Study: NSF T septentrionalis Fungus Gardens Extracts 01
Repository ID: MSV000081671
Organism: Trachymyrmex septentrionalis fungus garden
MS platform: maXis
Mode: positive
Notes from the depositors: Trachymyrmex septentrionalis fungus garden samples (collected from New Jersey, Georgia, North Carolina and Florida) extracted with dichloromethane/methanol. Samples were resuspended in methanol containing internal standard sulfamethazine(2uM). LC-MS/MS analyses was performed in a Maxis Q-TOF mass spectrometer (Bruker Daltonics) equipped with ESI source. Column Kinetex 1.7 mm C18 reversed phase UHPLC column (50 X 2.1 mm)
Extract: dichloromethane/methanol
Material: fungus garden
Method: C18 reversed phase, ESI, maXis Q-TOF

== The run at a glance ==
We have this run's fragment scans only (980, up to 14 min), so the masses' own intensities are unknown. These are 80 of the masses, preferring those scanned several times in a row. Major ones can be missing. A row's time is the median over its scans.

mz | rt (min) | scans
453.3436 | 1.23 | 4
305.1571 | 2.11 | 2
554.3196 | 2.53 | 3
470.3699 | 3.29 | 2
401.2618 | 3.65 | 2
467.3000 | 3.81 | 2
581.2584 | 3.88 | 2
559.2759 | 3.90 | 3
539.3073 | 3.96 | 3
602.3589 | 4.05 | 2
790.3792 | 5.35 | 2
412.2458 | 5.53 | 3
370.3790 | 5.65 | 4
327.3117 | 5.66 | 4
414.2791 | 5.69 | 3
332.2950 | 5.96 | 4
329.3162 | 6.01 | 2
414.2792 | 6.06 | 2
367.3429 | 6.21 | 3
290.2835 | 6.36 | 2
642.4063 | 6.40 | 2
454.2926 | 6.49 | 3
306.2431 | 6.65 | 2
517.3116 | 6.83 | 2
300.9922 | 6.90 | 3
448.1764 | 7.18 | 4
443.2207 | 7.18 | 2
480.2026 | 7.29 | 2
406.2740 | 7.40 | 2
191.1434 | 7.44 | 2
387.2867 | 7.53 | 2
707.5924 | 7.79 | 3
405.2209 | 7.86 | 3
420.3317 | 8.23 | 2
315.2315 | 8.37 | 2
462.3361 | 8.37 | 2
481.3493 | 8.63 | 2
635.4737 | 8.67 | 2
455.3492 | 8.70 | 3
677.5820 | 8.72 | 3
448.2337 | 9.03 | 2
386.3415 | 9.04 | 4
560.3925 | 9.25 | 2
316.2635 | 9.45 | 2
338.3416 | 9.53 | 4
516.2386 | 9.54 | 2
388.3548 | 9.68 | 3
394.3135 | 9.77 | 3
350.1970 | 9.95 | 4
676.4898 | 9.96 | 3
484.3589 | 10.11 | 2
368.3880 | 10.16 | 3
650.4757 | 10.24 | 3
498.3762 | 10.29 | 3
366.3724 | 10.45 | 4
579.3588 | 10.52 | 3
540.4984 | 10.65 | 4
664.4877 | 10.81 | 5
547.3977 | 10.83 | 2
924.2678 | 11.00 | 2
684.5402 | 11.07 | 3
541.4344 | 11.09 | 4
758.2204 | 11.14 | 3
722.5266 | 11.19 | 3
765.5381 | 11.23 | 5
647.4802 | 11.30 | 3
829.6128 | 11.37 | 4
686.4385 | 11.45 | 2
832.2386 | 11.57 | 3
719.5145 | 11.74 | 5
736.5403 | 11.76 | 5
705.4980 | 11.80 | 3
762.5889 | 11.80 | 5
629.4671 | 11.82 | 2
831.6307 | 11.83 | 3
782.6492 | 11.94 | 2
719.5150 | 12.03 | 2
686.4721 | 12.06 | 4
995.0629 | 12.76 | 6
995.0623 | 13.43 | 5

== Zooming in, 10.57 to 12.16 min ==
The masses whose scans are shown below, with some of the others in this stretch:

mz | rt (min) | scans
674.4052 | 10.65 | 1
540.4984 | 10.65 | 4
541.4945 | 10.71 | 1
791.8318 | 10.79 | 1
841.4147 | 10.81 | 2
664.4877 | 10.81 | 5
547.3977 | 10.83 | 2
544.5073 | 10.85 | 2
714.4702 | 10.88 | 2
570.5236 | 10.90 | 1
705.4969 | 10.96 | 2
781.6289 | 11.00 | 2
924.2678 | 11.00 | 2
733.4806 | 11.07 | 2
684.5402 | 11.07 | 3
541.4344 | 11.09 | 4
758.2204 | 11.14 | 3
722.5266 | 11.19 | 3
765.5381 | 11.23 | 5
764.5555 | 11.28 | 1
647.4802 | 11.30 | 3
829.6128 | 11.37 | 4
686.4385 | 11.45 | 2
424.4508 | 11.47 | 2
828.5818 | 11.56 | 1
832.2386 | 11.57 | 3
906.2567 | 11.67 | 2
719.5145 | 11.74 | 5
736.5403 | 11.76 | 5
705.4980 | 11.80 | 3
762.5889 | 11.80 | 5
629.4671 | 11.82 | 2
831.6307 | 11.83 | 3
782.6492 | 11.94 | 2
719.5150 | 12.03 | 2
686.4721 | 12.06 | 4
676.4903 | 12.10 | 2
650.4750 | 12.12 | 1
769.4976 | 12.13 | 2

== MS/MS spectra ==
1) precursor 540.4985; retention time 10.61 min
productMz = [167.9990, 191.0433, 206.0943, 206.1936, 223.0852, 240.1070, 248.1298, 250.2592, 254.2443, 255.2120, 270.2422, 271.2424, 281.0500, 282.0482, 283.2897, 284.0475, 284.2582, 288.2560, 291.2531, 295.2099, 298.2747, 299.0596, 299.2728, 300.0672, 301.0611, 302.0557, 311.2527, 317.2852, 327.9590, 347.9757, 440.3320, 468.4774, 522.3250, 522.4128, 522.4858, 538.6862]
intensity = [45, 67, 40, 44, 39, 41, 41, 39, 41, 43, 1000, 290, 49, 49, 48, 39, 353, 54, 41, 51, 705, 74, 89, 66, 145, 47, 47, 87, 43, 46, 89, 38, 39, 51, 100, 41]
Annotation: Ion formula C33H66NO4+; adduct and structure open.
Fragment ions: 270.2422 = C16H32NO2+; 271.2424 = C20H31+; 284.2582 = C17H34NO2+; 291.2531 = C16H35O4+; 298.2747 = C18H36NO2+; 522.4858 = C33H64NO3+ (loss of H2O)

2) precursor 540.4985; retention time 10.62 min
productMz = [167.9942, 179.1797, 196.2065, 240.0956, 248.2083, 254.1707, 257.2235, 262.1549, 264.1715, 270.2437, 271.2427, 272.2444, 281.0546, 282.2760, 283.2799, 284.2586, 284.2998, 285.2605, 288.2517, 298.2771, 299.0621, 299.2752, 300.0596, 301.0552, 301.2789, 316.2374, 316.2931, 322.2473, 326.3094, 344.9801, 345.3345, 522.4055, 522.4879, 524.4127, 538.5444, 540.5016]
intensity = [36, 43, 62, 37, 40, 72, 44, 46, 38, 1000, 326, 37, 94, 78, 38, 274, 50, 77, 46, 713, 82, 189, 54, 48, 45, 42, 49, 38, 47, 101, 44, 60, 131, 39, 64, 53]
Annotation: Ion formula C33H66NO4+; adduct and structure open.
Fragment ions: 179.1797 = C13H23+; 196.2065 = C13H26N+; 270.2437 = C16H32NO2+; 271.2427 = C20H31+; 284.2586 = C17H34NO2+; 288.2517 = C16H34NO3+; 345.3345 = C21H45O3+ (loss of C12H21NO); 522.4879 = C33H64NO3+ (loss of H2O); 540.5016 = precursor

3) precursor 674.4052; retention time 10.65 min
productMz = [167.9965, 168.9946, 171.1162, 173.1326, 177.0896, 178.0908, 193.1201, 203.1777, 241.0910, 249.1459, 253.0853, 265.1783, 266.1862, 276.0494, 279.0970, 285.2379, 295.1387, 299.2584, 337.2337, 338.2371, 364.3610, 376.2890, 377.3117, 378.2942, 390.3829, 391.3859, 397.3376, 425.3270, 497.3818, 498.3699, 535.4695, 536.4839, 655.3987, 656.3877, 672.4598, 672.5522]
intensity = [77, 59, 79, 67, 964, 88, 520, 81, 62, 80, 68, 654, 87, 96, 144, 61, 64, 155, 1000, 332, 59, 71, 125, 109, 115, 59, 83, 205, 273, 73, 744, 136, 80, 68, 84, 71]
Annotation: Formula: undetermined. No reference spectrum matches.

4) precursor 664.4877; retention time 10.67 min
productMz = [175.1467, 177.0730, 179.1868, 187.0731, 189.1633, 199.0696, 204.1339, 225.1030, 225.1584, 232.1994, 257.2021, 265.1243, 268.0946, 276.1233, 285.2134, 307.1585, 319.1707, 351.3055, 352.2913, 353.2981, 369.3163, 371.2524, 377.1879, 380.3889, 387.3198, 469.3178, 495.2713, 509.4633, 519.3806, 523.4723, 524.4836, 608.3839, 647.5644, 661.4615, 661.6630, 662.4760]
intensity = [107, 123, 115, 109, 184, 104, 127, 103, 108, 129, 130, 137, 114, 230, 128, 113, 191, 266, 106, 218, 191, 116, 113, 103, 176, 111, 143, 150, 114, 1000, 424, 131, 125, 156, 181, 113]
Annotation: Lipid: PE 30:0 (C35H70NO8P, [M+H]+).
Fragment ions: 187.0731 = C5H16O5P+; 189.1633 = C14H21+; 268.0946 = C9H19NO6P+; 276.1233 = C15H18NO4+; 351.3055 = C26H39+; 380.3889 = C25H50NO+; 519.3806 = C28H56O6P+ (loss of C7H15NO2); 523.4723 = C33H63O4+ (loss of C2H8NO4P)

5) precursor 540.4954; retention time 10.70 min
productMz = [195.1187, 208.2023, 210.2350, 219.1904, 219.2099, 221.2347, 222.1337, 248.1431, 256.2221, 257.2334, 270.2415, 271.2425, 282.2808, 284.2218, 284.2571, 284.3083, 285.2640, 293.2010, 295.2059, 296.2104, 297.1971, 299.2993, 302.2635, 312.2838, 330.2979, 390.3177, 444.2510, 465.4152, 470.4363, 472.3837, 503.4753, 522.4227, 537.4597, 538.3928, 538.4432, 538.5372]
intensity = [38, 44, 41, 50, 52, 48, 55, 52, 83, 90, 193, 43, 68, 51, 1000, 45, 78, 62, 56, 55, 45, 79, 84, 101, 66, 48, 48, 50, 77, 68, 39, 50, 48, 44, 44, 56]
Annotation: Ion formula C33H66NO4+; adduct and structure open. This scan alone may not settle the call.
Fragment ions: 219.2099 = C16H27+; 270.2415 = C16H32NO2+; 284.2218 = C16H30NO3+; 284.2571 = C17H34NO2+; 470.4363 = C32H56NO+

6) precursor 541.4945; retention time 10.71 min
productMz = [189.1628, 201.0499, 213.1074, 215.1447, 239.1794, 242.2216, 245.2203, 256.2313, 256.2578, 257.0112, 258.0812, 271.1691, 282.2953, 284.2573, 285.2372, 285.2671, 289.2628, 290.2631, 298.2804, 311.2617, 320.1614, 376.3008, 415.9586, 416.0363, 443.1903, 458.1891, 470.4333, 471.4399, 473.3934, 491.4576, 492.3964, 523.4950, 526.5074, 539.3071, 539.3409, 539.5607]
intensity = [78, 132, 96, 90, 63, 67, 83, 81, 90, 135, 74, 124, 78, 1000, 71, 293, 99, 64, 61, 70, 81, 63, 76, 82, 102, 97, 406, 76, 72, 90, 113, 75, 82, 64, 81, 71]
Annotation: Candidate ion formulas, none certain: C32H65N2O4+ 0.38. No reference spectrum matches.

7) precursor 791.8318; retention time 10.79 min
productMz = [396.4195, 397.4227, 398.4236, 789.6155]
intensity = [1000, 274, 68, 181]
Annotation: Tentative composition C52H107N2O2+.
Fragment ions: 396.4195 = C26H54NO+

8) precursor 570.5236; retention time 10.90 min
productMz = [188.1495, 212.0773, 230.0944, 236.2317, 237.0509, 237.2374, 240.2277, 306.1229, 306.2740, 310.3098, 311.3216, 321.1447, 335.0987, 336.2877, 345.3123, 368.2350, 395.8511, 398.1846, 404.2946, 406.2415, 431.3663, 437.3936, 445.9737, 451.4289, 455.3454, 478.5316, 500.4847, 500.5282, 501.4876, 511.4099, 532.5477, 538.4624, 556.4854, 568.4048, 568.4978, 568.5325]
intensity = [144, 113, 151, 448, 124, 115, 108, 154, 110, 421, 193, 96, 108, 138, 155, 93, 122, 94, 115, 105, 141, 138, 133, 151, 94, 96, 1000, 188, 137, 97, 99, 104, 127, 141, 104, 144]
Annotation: Tentative composition C38H68NO2+. Much of the strong signal is not assigned to this ion.

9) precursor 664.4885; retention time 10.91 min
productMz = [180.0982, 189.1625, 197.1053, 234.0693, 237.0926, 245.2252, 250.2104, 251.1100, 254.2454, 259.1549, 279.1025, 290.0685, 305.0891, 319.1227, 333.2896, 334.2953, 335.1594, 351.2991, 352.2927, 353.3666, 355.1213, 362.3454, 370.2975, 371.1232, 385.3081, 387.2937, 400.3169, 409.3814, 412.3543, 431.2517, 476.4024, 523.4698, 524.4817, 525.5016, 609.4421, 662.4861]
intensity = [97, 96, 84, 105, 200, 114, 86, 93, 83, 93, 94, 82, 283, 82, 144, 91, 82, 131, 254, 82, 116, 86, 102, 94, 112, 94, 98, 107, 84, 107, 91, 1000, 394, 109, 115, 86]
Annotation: Fragments are those of a phosphatidylethanolamine. Mass fits PE 30:0, C35H70NO8P, as [M+H]+. Sum composition; the individual chains are not resolved.
Fragment ions: 245.2252 = C18H29+; 259.1549 = C13H23O5+; 334.2953 = C18H40NO4+; 523.4698 = C33H63O4+ (loss of C2H8NO4P)

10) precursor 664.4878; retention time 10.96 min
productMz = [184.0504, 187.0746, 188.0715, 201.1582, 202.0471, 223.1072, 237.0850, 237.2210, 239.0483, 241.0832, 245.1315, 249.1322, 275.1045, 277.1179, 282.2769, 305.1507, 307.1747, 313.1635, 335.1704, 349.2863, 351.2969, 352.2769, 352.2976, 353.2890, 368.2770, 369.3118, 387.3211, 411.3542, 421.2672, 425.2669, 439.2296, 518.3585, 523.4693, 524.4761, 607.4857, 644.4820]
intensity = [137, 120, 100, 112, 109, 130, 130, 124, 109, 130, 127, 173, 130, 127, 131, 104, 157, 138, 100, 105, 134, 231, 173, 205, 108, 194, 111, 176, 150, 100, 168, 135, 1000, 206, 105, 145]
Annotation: phosphatidylethanolamine; PE 30:0; C35H70NO8P; [M+H]+. Only the total of carbons and double bonds is known.
Fragment ions: 187.0746 = C12H11O2+; 202.0471 = C4H13NO6P+; 237.2210 = C16H29O+; 241.0832 = C8H18O6P+; 245.1315 = C19H17+; 275.1045 = C12H20O5P+; 305.1507 = C14H26O5P+; 349.2863 = C19H42O3P+; 352.2976 = C18H43NO3P+; 425.2669 = C20H42O7P+; 518.3585 = C27H53NO6P+ (loss of C8H18O2); 523.4693 = C33H63O4+ (loss of C2H8NO4P)

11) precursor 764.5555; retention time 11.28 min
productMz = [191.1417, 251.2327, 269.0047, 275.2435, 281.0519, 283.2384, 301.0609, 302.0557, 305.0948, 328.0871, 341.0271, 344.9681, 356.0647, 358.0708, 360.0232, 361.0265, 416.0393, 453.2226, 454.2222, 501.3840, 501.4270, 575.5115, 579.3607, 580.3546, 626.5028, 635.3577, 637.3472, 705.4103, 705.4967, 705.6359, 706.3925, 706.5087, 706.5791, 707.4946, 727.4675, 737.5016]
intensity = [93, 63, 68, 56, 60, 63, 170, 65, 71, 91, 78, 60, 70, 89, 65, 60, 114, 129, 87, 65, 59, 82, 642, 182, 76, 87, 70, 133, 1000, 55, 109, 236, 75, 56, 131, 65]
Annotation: Tentative composition C44H79NO7P+. This scan alone may not settle the call. Much of the strong signal is not assigned to this ion.

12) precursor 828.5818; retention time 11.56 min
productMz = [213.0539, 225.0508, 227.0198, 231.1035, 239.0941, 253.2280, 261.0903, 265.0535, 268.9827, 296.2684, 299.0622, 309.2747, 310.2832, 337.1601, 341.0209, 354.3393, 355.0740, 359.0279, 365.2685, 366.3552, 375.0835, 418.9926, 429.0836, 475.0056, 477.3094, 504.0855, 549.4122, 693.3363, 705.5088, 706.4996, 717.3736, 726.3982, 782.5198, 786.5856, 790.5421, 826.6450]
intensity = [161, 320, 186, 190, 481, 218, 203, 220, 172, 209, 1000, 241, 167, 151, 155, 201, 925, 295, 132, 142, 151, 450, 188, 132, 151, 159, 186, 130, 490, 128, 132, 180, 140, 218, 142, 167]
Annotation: Likely siloxane background ion. This scan alone may not settle the call.

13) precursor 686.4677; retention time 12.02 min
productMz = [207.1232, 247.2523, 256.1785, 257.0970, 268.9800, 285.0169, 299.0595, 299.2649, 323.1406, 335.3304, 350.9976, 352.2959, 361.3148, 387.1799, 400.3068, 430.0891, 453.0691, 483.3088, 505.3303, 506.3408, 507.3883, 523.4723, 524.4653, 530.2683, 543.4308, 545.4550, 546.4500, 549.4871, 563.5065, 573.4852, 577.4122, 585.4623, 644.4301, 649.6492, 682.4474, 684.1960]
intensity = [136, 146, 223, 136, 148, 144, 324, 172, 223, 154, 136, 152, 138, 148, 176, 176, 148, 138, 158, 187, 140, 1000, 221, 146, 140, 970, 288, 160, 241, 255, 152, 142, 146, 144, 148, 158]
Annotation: Tentative composition C34H64N5O9+. This scan alone may not settle the call.
Fragment ions: 323.1406 = C22H17N3+•; 335.3304 = C23H43O+; 352.2959 = C20H38N3O2+; 400.3068 = C22H42NO5+; 506.3408 = C24H48N3O8+ (loss of C10H16N2O); 545.4550 = C33H59N3O3+•; 549.4871 = C33H63N3O3+•

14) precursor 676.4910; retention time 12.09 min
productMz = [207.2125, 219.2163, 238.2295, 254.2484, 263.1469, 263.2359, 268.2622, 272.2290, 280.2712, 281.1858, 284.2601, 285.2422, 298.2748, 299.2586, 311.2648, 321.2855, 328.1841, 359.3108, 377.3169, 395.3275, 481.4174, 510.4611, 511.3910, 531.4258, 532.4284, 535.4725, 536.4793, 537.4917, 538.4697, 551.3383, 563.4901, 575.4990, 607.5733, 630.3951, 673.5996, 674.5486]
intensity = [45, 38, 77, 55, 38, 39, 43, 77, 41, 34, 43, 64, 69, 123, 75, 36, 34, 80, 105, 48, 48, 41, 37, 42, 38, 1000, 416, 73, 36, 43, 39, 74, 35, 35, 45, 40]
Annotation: Level 3: PE 31:1 | C36H70NO8P | [M+H]+.
Fragment ions: 254.2484 = C16H32NO+; 268.2622 = C17H34NO+; 285.2422 = C17H33O3+; 298.2748 = C18H36NO2+; 299.2586 = C18H35O3+; 377.3169 = C21H46O3P+; 395.3275 = C21H48O4P+; 535.4725 = C34H63O4+ (loss of C2H8NO4P); 536.4793 = C30H67NO4P+ (loss of C6H4O4)

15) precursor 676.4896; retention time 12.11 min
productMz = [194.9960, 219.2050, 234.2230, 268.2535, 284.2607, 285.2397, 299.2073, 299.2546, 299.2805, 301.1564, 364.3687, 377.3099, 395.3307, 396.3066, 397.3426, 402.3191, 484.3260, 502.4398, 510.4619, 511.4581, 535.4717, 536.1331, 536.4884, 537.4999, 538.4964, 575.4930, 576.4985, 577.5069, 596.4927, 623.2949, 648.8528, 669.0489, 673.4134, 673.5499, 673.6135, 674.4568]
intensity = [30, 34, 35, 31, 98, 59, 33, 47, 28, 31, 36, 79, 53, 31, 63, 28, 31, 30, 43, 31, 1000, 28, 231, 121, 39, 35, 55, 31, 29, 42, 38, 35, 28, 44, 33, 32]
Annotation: Lipid: PE 31:1 (C36H70NO8P, [M+H]+). Sum composition; the individual chains are not resolved.
Fragment ions: 535.4717 = C34H63O4+ (loss of C2H8NO4P); 576.4985 = C36H66NO4+

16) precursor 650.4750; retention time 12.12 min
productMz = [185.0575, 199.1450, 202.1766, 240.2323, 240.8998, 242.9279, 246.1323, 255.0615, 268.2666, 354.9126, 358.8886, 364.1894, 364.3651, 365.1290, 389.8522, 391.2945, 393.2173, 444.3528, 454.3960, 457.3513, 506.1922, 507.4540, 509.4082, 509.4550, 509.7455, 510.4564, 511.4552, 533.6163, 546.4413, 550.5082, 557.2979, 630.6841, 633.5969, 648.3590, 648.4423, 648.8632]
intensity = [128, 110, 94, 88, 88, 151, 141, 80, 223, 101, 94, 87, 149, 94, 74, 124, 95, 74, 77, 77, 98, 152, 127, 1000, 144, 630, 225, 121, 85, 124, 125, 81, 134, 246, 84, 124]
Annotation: phosphatidylethanolamine; PE 29:0; C34H68NO8P; [M+H]+. Sum composition; the individual chains are not resolved.
Fragment ions: 185.0575 = C5H14O5P+; 240.2323 = C15H30NO+; 246.1323 = C11H20NO5+; 255.0615 = C8H16O7P+; 364.1894 = C16H31NO6P+; 507.4540 = C29H64O4P+ (loss of C5H5NO4); 509.4082 = C30H55NO5+•; 509.4550 = C32H61O4+ (loss of C2H8NO4P)

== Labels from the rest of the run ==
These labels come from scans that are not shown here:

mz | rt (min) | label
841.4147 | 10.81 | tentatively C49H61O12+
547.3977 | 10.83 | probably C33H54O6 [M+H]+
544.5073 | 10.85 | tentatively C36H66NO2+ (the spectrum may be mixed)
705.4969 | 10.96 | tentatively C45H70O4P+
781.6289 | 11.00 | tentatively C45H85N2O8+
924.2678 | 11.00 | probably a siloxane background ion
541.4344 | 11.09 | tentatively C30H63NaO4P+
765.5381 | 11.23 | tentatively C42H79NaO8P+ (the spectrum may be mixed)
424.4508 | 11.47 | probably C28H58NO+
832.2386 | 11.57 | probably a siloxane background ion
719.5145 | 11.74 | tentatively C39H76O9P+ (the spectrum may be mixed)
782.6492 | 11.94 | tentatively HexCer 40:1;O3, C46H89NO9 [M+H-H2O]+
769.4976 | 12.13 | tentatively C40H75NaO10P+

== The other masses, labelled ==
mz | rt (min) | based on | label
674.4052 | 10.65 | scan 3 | unknown
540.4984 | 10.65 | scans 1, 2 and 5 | C33H66NO4+
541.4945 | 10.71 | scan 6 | unknown
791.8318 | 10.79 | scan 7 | tentatively C52H107N2O2+
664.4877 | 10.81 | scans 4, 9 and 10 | PE 30:0, C35H70NO8P [M+H]+
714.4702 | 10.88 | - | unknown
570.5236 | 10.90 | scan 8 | tentatively C38H68NO2+ (the spectrum may be mixed)
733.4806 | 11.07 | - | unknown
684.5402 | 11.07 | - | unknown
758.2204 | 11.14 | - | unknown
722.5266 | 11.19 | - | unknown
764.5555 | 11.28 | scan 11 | tentatively C44H79NO7P+ (the spectrum may be mixed)
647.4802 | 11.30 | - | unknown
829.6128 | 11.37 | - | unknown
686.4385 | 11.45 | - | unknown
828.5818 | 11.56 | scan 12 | probably a siloxane background ion
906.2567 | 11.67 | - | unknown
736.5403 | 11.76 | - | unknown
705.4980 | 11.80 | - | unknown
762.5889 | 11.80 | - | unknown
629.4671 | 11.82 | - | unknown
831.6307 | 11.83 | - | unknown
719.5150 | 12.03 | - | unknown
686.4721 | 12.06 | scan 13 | tentatively C34H64N5O9+
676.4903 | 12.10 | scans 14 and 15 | PE 31:1, C36H70NO8P [M+H]+
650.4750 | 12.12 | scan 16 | PE 29:0, C34H68NO8P [M+H]+